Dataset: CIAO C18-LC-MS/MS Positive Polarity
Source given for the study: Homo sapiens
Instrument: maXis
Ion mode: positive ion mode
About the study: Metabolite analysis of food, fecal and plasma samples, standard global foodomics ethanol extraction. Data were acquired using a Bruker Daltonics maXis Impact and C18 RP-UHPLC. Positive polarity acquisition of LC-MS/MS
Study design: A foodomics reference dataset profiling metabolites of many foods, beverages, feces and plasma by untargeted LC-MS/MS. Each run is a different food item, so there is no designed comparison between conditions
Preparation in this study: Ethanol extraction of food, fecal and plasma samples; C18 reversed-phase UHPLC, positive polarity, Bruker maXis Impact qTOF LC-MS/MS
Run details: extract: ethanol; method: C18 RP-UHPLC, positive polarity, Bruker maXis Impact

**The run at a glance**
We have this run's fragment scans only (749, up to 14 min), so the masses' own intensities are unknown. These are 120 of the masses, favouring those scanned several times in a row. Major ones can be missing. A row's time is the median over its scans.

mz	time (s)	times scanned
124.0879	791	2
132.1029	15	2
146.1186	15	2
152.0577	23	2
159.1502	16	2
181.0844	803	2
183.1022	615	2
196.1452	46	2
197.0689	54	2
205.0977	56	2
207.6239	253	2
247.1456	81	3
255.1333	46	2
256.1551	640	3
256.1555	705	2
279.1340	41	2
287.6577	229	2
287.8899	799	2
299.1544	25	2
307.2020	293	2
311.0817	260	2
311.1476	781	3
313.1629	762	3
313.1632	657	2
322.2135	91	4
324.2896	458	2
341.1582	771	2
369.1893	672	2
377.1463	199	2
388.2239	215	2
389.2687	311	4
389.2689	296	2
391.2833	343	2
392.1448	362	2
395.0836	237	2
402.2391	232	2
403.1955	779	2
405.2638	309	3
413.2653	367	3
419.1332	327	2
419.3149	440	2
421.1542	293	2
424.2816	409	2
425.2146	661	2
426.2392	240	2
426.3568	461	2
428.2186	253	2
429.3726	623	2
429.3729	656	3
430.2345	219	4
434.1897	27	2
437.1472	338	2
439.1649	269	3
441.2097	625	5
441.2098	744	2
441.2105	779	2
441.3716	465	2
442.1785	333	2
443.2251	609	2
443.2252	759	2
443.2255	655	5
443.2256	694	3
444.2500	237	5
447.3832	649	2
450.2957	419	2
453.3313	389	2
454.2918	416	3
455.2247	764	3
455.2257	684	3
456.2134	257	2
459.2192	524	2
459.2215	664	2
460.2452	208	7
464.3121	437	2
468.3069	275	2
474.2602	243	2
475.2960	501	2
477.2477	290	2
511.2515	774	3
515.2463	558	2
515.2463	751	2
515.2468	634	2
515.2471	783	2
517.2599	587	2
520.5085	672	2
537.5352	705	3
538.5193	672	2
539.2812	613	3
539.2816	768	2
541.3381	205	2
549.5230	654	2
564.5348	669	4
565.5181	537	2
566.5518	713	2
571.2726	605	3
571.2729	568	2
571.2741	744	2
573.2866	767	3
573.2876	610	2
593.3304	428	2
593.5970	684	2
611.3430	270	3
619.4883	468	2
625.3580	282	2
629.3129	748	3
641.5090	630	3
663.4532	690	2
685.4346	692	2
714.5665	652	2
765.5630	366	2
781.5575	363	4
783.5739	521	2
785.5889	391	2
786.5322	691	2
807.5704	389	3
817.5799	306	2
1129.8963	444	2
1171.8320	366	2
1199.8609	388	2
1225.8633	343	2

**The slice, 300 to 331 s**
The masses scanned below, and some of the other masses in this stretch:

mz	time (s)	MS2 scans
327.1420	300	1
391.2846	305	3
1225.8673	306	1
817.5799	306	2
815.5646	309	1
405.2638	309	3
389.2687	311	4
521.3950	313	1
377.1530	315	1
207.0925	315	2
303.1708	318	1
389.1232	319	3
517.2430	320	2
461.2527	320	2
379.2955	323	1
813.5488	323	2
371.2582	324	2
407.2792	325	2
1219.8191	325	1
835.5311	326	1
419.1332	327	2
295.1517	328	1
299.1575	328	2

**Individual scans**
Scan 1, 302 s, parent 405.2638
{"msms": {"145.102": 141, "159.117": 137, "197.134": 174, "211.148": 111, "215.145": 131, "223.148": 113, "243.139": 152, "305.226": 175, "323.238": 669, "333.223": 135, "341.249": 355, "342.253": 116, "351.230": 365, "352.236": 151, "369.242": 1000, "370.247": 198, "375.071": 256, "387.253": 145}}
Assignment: C24H37O5+; most likely C24H36O5 as [M+H]+. No structure assigned. Likely class: Steroids and steroid derivatives.
Assigned peaks: 387.253 = C24H35O4+ (loss of H2O); 369.242 = C24H33O3+ (loss of 2 H2O); 351.230 = C24H31O2+ (loss of 3 H2O); 341.249 = C23H33O2+ (loss of CH2O2 + H2O); 333.223 = C24H29O+; 323.238 = C23H31O+; 305.226 = C23H29+; 243.139 = C16H19O2+; 215.145 = C15H19O+; 211.148 = C16H19+; 197.134 = C15H17+; 159.117 = C12H15+; 145.102 = C11H13+
Candidates for C24H36O5 [M+H]+, with the chance of each: 7beta-hydroxy-3,12-dioxo-5beta-cholan-24-oate, CC(CCC(=O)O)C1CCC2C3C(O)CC4CC(=O)CCC4(C)C3CC(=O)C12C (0.09); 3alpha-Hydroxy-11,12-dioxo-5beta-cholan-24-oic Acid, CC(CCC(=O)O)C1CCC2C3CCC4CC(O)CCC4(C)C3C(=O)C(=O)C12C (0.04); none of these (0.87)

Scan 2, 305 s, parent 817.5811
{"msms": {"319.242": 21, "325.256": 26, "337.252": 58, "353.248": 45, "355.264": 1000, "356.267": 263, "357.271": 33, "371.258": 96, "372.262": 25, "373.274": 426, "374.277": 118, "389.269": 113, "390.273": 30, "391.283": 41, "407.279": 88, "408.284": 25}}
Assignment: Composition C48H81O10+; not identified further. Likely class: Steroids and steroid derivatives.
Assigned peaks: 407.279 = C24H39O5+; 391.283 = C24H39O4+; 389.269 = C24H37O4+; 373.274 = C24H37O3+; 371.258 = C24H35O3+; 355.264 = C24H35O2+; 353.248 = C24H33O2+; 337.252 = C24H33O+

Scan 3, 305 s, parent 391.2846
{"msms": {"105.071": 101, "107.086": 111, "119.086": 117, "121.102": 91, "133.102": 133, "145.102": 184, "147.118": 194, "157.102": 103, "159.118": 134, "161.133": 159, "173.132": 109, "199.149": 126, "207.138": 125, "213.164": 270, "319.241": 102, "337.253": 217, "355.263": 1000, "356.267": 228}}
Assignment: [M+H-H2O]+ of cholic acid (C24H40O5); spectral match. CC(CCC(=O)O)C1CCC2C3C(O)CC4CC(O)CCC4(C)C3CC(O)C12C The isomer Muricholic acid (CC(CCC(=O)O)C1CCC2C3C(O)C(O)C4CC(O)CCC4(C)C3CCC12C) fits about as well. Class: Lipids and lipid-like molecules > Steroids and steroid derivatives.
Assigned peaks: 355.263 = C24H35O2+ (loss of 2 H2O); 337.253 = C24H33O+ (loss of 3 H2O); 319.241 = C24H31+; 213.164 = C16H21+; 207.138 = C13H19O2+; 199.149 = C15H19+; 173.132 = C13H17+; 161.133 = C12H17+; 159.118 = C12H15+; 157.102 = C12H13+; 147.118 = C11H15+; 145.102 = C11H13+; 133.102 = C10H13+; 121.102 = C9H13+; 119.086 = C9H11+; 107.086 = C8H11+; 105.071 = C8H9+

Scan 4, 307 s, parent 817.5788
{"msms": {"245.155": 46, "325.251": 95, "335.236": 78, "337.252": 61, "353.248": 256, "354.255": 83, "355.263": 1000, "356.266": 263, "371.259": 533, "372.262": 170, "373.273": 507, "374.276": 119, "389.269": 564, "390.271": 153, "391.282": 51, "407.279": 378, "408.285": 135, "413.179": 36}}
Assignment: Elutes with scan 3, and together they fit one molecule, C24H40O5, as [M+H-H2O]+ there and [2M+H]+ here. That would make the ion C48H81O10+.
Assigned peaks: 407.279 = C24H39O5+; 391.282 = C24H39O4+; 389.269 = C24H37O4+; 373.273 = C24H37O3+; 371.259 = C24H35O3+; 355.263 = C24H35O2+; 353.248 = C24H33O2+; 337.252 = C24H33O+; 335.236 = C24H31O+; 325.251 = C23H33O+; 245.155 = C16H21O2+

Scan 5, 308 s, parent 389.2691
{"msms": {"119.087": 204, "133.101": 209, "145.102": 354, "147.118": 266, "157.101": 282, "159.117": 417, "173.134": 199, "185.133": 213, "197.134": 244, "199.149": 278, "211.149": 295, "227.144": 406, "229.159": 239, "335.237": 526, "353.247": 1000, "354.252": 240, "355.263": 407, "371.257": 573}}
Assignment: Composition C24H37O4+; not identified further. Likely class: Steroids and steroid derivatives.
Assigned peaks: 371.257 = C24H35O3+ (loss of H2O); 353.247 = C24H33O2+ (loss of 2 H2O); 335.237 = C24H31O+ (loss of 3 H2O); 229.159 = C16H21O+; 227.144 = C16H19O+; 211.149 = C16H19+; 199.149 = C15H19+; 197.134 = C15H17+; 185.133 = C14H17+; 173.134 = C13H17+; 159.117 = C12H15+; 157.101 = C12H13+; 147.118 = C11H15+; 145.102 = C11H13+; 133.101 = C10H13+; 119.087 = C9H11+

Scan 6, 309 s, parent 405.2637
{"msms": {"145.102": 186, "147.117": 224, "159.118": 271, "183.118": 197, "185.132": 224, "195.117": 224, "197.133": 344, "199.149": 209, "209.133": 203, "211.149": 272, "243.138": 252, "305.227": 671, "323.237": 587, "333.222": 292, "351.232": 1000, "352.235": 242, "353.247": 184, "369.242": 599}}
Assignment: [M+H]+, C24H36O5, C1(C(C)CCC(=O)O)CCC2C3C(=O)CC4CC(O)CCC4(C)C3CC(=O)C12C, 3a-7,12-diketo-cholanic-acid [level 2]. Compound class: Steroids and steroid derivatives.
Assigned peaks: 369.242 = C24H33O3+ (loss of 2 H2O); 351.232 = C24H31O2+ (loss of 3 H2O); 333.222 = C24H29O+; 323.237 = C23H31O+; 305.227 = C23H29+; 243.138 = C16H19O2+; 211.149 = C16H19+; 209.133 = C16H17+; 199.149 = C15H19+; 197.133 = C15H17+; 195.117 = C15H15+; 185.132 = C14H17+; 183.118 = C14H15+; 159.118 = C12H15+; 147.117 = C11H15+; 145.102 = C11H13+

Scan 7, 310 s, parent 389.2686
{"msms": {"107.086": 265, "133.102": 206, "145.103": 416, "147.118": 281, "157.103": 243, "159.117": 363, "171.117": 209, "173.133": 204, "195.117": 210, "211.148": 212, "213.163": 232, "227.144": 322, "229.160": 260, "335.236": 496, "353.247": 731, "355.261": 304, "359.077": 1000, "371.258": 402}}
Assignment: Composition C24H37O4+; not identified further. Likely class: Steroids and steroid derivatives.
Assigned peaks: 371.258 = C24H35O3+ (loss of H2O); 353.247 = C24H33O2+ (loss of 2 H2O); 335.236 = C24H31O+ (loss of 3 H2O); 229.160 = C16H21O+; 227.144 = C16H19O+; 213.163 = C16H21+; 211.148 = C16H19+; 195.117 = C15H15+; 173.133 = C13H17+; 171.117 = C13H15+; 159.117 = C12H15+; 157.103 = C12H13+; 147.118 = C11H15+; 145.103 = C11H13+; 133.102 = C10H13+; 107.086 = C8H11+
Candidates, with the chance of each: 3-Dehydrocholic acid, CC(CCC(=O)O)C1CCC2C3C(O)CC4CC(=O)CCC4(C)C3CC(O)C12C as [M+H-H2O]+ (0.19); CC(CCC(=O)O)C1CCC2C3CCC4CC(O)CC(=O)C4(C)C3CC(O)C12C as [M+H-H2O]+ (0.05); 2b-Hydroxycholate, CC(CCC(=O)O)C1CCC2C3C(O)CC4CC(O)C(O)CC4(C)C3CC(O)C12C as [M+H-2H2O]+ (0.05); 3,12-Diketocholanic acid, CC(CCC(=O)O)C1CCC2C3CCC4CC(=O)CCC4(C)C3CC(=O)C12C as [M+H]+ (0.04); none of these (0.67)

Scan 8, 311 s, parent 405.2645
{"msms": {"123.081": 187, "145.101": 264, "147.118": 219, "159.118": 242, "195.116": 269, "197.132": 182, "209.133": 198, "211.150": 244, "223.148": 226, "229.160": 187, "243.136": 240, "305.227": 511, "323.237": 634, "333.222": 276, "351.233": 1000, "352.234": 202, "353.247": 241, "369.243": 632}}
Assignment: Level 3: C24H36O5 | [M+H]+ | 3a-7,12-diketo-cholanic-acid or isomer | CC(CCC(=O)O)C1CCC2C3C(=O)CC4CC(O)CCC4(C)C3CC(=O)C12C. Class: Lipids and lipid-like molecules > Steroids and steroid derivatives.
Assigned peaks: 369.243 = C24H33O3+ (loss of 2 H2O); 351.233 = C24H31O2+ (loss of 3 H2O); 333.222 = C24H29O+; 323.237 = C23H31O+; 305.227 = C23H29+; 229.160 = C16H21O+; 211.150 = C16H19+; 209.133 = C16H17+; 197.132 = C15H17+; 195.116 = C15H15+; 159.118 = C12H15+; 147.118 = C11H15+; 145.101 = C11H13+

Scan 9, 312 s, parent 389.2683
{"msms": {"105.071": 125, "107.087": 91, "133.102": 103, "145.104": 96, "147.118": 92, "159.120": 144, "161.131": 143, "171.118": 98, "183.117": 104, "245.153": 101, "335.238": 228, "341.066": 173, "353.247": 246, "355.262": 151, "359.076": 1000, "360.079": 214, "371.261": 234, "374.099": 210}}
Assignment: Best ion formula, uncertain: C24H37O4+.

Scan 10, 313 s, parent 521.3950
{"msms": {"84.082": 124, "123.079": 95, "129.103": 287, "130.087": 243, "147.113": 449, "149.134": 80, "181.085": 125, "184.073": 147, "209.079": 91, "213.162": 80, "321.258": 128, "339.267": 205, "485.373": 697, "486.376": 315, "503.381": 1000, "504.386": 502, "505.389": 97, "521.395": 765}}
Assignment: Composition C30H53N2O5+; not identified further. Likely class: Steroids and steroid derivatives.
Assigned peaks: 521.395 = C30H53N2O5+ precursor; 485.373 = C30H49N2O3+ (loss of 2 H2O); 339.267 = C19H35N2O3+; 213.162 = C11H21N2O2+; 149.134 = C11H17+; 147.113 = C6H15N2O2+; 130.087 = C6H12NO2+; 129.103 = C6H13N2O+; 84.082 = C5H10N+

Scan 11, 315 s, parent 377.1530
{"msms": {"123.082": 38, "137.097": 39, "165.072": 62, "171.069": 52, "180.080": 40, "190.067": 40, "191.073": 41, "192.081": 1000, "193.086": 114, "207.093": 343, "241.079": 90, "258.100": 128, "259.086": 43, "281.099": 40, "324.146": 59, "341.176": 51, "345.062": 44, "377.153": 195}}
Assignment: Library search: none. Formula candidates: C19H25N2O4S+, score 0.55. The first would be C19H24N2O4S as [M+H]+. Assuming C19H25N2O4S+: peaks explained: 259.086 C17H11N2O+, 207.093 C14H11N2+, 192.081 C14H10N+, 191.073 C8H15O3S+, 180.080 C13H10N+, 165.072 C13H9+.

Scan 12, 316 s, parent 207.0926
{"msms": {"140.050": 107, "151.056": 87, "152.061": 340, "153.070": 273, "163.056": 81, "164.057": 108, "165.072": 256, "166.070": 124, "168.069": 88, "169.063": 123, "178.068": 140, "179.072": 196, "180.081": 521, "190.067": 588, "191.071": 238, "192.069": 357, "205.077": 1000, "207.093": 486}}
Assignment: Composition C14H11N2+; not identified further.

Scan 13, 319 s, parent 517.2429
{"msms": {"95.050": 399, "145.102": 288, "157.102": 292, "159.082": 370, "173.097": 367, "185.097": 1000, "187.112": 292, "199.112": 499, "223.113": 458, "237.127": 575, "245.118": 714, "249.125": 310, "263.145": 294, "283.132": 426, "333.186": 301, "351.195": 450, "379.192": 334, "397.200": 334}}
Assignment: C28H37O9+; most likely C28H36O9 as [M+H]+. No structure assigned.
Assigned peaks: 397.200 = C24H29O5+; 379.192 = C24H27O4+; 351.195 = C23H27O3+; 333.186 = C23H25O2+; 283.132 = C18H19O3+; 263.145 = C19H19O+; 245.118 = C15H17O3+; 237.127 = C17H17O+; 223.113 = C16H15O+; 199.112 = C14H15O+; 187.112 = C13H15O+; 185.097 = C13H13O+; 173.097 = C12H13O+; 159.082 = C11H11O+; 157.102 = C12H13+; 145.102 = C11H13+; 95.050 = C6H7O+

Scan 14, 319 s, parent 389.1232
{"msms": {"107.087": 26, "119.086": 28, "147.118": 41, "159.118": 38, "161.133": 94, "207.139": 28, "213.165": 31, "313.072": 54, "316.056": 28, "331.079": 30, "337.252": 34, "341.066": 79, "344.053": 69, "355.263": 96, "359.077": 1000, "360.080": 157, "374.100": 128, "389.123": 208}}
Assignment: C20H21O8+; most likely C20H20O8 as [M+H]+. No structure assigned. Likely class: Flavonoids.
Assigned peaks: 389.123 = C20H21O8+ precursor; 359.077 = C18H15O8+ (loss of C2H6); 341.066 = C18H13O7+; 313.072 = C17H13O6+ (loss of C3H8O2); 161.133 = C12H17+; 147.118 = C11H15+

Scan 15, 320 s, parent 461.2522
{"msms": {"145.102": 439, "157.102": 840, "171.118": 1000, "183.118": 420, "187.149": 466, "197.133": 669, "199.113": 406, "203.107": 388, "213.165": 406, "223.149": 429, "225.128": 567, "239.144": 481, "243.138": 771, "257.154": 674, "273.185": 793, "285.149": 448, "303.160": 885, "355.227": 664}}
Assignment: C26H37O7+; most likely C26H36O7 as [M+H]+. No structure assigned.
Assigned peaks: 355.227 = C23H31O3+; 303.160 = C18H23O4+; 285.149 = C18H21O3+; 273.185 = C18H25O2+; 257.154 = C17H21O2+; 243.138 = C16H19O2+; 239.144 = C17H19O+; 225.128 = C16H17O+; 223.149 = C17H19+; 213.165 = C16H21+; 203.107 = C13H15O2+; 199.113 = C14H15O+; 197.133 = C15H17+; 187.149 = C14H19+; 183.118 = C14H15+; 171.118 = C13H15+; 157.102 = C12H13+; 145.102 = C11H13+

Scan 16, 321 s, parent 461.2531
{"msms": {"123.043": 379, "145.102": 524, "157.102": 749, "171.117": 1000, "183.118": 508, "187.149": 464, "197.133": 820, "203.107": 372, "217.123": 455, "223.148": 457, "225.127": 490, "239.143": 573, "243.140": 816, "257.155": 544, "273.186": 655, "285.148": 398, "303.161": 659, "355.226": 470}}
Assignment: C26H37O7+; most likely C26H36O7 as [M+H]+. No structure assigned.
Assigned peaks: 355.226 = C23H31O3+; 303.161 = C18H23O4+; 285.148 = C18H21O3+; 273.186 = C18H25O2+; 257.155 = C17H21O2+; 243.140 = C16H19O2+; 239.143 = C17H19O+; 225.127 = C16H17O+; 223.148 = C17H19+; 217.123 = C14H17O2+; 203.107 = C13H15O2+; 197.133 = C15H17+; 187.149 = C14H19+; 183.118 = C14H15+; 171.117 = C13H15+; 157.102 = C12H13+; 145.102 = C11H13+

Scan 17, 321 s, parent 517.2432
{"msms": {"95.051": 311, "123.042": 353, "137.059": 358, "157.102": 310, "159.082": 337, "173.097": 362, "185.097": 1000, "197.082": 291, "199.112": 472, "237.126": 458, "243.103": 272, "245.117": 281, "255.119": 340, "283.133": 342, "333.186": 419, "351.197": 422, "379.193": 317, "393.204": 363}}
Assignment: Best ion formula, uncertain: C28H37O9+.
Assigned peaks: 393.204 = C25H29O4+; 379.193 = C24H27O4+; 351.197 = C23H27O3+; 333.186 = C23H25O2+; 283.133 = C18H19O3+; 255.119 = C20H15+; 245.117 = C15H17O3+; 243.103 = C15H15O3+; 237.126 = C17H17O+; 199.112 = C14H15O+; 197.082 = C10H13O4+; 185.097 = C13H13O+; 173.097 = C12H13O+; 159.082 = C11H11O+; 157.102 = C12H13+; 95.051 = C6H7O+

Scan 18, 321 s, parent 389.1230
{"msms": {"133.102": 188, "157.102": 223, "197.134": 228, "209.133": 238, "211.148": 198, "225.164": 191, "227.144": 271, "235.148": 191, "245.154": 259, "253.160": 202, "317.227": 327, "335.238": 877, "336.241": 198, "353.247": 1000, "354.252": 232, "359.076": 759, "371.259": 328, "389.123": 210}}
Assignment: C20H21O8+; most likely C20H20O8 as [M+H]+. No structure assigned. Likely class: Flavonoids. A better scan would help confirm this.
Assigned peaks: 389.123 = C20H21O8+ precursor; 359.076 = C18H15O8+ (loss of C2H6); 227.144 = C16H19O+; 211.148 = C16H19+; 209.133 = C16H17+; 197.134 = C15H17+; 157.102 = C12H13+; 133.102 = C10H13+

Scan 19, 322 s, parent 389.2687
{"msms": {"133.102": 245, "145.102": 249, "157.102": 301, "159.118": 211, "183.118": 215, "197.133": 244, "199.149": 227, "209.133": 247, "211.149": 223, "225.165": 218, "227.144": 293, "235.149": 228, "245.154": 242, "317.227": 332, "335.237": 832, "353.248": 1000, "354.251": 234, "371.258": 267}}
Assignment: Composition C24H37O4+; not identified further. Likely class: Steroids and steroid derivatives. Possibly formed in the source.
Assigned peaks: 371.258 = C24H35O3+ (loss of H2O); 353.248 = C24H33O2+ (loss of 2 H2O); 335.237 = C24H31O+ (loss of 3 H2O); 317.227 = C24H29+; 245.154 = C16H21O2+; 227.144 = C16H19O+; 225.165 = C17H21+; 211.149 = C16H19+; 209.133 = C16H17+; 199.149 = C15H19+; 197.133 = C15H17+; 183.118 = C14H15+; 159.118 = C12H15+; 157.102 = C12H13+; 145.102 = C11H13+; 133.102 = C10H13+

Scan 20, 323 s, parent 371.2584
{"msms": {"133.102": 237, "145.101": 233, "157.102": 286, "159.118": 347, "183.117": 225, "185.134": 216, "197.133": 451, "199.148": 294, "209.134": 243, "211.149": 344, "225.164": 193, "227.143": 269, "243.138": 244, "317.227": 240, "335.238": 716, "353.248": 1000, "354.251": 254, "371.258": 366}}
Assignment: Composition C24H35O3+; not identified further. Likely class: Steroids and steroid derivatives. Possibly formed in the source.
Assigned peaks: 371.258 = C24H35O3+ precursor; 353.248 = C24H33O2+ (loss of H2O); 335.238 = C24H31O+ (loss of 2 H2O); 317.227 = C24H29+ (loss of 3 H2O); 243.138 = C16H19O2+; 227.143 = C16H19O+; 225.164 = C17H21+; 211.149 = C16H19+; 209.134 = C16H17+; 199.148 = C15H19+; 197.133 = C15H17+; 185.134 = C14H17+; 183.117 = C14H15+; 159.118 = C12H15+; 157.102 = C12H13+; 145.101 = C11H13+; 133.102 = C10H13+

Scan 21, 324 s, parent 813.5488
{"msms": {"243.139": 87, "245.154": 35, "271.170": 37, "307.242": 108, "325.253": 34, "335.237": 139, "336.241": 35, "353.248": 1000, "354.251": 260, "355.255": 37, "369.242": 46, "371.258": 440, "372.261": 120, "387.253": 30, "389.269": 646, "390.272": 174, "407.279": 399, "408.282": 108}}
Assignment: Composition C48H77O10+; not identified further. Likely class: Steroids and steroid derivatives.
Assigned peaks: 407.279 = C24H39O5+; 389.269 = C24H37O4+; 371.258 = C24H35O3+; 369.242 = C24H33O3+; 353.248 = C24H33O2+; 335.237 = C24H31O+; 307.242 = C23H31+; 243.139 = C16H19O2+

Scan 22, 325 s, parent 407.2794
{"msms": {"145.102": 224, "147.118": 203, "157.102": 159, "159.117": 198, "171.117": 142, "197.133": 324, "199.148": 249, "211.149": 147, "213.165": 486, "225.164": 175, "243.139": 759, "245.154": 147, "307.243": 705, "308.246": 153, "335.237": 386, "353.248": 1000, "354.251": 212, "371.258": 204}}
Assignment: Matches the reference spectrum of 3-alpha-7-beta-12-keto. Formula C24H38O5, ion [M+H]+, structure CC(CCC(=O)O)C1CCC2C3C(O)CC4CC(O)CCC4(C)C3CC(=O)C12C. Compound class: Lipids and lipid-like molecules > Steroids and steroid derivatives.
Assigned peaks: 371.258 = C24H35O3+ (loss of 2 H2O); 353.248 = C24H33O2+ (loss of 3 H2O); 335.237 = C24H31O+; 307.243 = C23H31+; 245.154 = C16H21O2+; 213.165 = C16H21+; 211.149 = C16H19+; 199.148 = C15H19+; 197.133 = C15H17+; 171.117 = C13H15+; 159.117 = C12H15+; 157.102 = C12H13+; 147.118 = C11H15+; 145.102 = C11H13+

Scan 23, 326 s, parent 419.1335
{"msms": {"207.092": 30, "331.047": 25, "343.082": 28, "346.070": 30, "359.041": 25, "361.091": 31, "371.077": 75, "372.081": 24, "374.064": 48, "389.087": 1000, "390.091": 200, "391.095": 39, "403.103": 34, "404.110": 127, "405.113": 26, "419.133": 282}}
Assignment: Tentatively 7-Hydroxy-3,3',4',5,6,8-hexamethoxyflavone, COc1ccc(-c2oc3c(OC)c(O)c(OC)c(OC)c3c(=O)c2OC)cc1OC or a related isomer (C21H22O9, [M+H]+). Likely class: Flavonoids.
Assigned peaks: 419.133 = C21H23O9+ precursor; 389.087 = C19H17O9+ (loss of C2H6); 371.077 = C19H15O8+

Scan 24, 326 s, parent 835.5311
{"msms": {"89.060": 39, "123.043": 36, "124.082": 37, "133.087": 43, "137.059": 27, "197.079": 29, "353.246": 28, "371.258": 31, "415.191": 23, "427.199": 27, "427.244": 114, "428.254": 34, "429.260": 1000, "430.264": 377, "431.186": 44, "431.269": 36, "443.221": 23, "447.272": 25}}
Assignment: Comes out with scan 22, and together they fit one molecule, C24H38O5, as [M+H]+ there and [2M+Na]+ here. That would make the ion C48H76NaO10+.

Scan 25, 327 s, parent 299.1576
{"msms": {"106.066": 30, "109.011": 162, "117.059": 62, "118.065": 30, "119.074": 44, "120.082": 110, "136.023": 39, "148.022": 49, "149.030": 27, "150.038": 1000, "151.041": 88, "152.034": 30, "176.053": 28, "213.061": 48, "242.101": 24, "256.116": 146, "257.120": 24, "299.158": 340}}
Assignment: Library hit: Vortioxetine; C18H22N2S; [M+H]+; Cc1ccc(Sc2ccccc2N2CCNCC2)c(C)c1. (Organoheterocyclic compounds > Diazinanes).
Assigned peaks: 299.158 = C18H23N2S+ precursor; 256.116 = C16H18NS+ (loss of C2H5N); 176.053 = C10H10NS+; 150.038 = C8H8NS+; 148.022 = C8H6NS+; 136.023 = C7H6NS+; 120.082 = C8H10N+; 118.065 = C8H8N+; 109.011 = C6H5S+; 106.066 = C7H8N+

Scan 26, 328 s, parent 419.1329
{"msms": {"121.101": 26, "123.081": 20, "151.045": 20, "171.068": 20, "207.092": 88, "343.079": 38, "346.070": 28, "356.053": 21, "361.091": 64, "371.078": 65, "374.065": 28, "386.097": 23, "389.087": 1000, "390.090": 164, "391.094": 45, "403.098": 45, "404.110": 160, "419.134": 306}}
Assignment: Tentatively 7-Hydroxy-3,3',4',5,6,8-hexamethoxyflavone, COc1ccc(-c2oc3c(OC)c(O)c(OC)c(OC)c3c(=O)c2OC)cc1OC or a related isomer (C21H22O9, [M+H]+). Likely class: Flavonoids.
Assigned peaks: 419.134 = C21H23O9+ precursor; 389.087 = C19H17O9+ (loss of C2H6); 371.078 = C19H15O8+; 361.091 = C18H17O8+ (loss of C3H6O)

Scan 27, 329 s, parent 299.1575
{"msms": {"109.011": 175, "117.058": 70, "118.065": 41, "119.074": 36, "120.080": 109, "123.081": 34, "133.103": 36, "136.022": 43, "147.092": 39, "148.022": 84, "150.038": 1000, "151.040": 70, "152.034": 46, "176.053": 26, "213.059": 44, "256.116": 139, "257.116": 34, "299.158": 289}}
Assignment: Composition C18H23N2S+; not identified further. Likely class: Diazinanes.
Assigned peaks: 299.158 = C18H23N2S+ precursor; 256.116 = C16H18NS+ (loss of C2H5N); 150.038 = C8H8NS+; 148.022 = C8H6NS+; 136.022 = C7H6NS+; 120.080 = C8H10N+; 118.065 = C8H8N+; 109.011 = C6H5S+

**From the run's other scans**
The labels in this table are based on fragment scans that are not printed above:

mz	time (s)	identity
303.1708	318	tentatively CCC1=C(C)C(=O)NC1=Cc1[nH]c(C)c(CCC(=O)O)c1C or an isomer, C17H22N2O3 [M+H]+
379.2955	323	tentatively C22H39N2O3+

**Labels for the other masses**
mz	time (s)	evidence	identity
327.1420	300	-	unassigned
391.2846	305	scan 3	putatively cholic acid or an isomer, C24H40O5 [M+H-H2O]+
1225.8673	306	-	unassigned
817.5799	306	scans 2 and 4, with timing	probably [2M+H]+ of the molecule that gives 391.2846 (putatively cholic acid or an isomer)
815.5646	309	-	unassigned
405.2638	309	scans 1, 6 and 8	putatively 3a-7,12-diketo-cholanic-acid, C24H36O5 [M+H]+
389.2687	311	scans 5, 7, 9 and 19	C24H37O4+
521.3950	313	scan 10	C30H53N2O5+
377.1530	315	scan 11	unassigned
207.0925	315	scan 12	probably C14H11N2+
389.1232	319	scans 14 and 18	probably C20H20O8 [M+H]+
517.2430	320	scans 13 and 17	probably C28H36O9 [M+H]+
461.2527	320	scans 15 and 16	probably C26H36O7 [M+H]+
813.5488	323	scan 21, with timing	probably [2M+H]+ of the molecule that gives 407.2792 (putatively 3-alpha-7-beta-12-keto)
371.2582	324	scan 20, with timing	probably [M+H-2H2O]+ of the molecule that gives 407.2792 (putatively 3-alpha-7-beta-12-keto)
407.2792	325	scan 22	putatively 3-alpha-7-beta-12-keto, C24H38O5 [M+H]+
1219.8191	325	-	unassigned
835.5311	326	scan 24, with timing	probably [2M+Na]+ of the molecule that gives 407.2792 (putatively 3-alpha-7-beta-12-keto)
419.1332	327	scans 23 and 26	tentatively 7-Hydroxy-3,3',4',5,6,8-hexamethoxyflavone or an isomer, C21H22O9 [M+H]+
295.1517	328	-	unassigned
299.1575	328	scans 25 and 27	putatively Vortioxetine, C18H22N2S [M+H]+

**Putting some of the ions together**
- At 305 s, 2 masses probably come from one molecule, putatively cholic acid or an isomer (C24H40O5): 391.2846 [M+H-H2O]+ and 817.5799 [2M+H]+.
- At 325 s, 4 masses probably come from one molecule, putatively 3-alpha-7-beta-12-keto (C24H38O5): 407.2792 [M+H]+, 371.2582 [M+H-2H2O]+, 813.5488 [2M+H]+ and 835.5311 [2M+Na]+.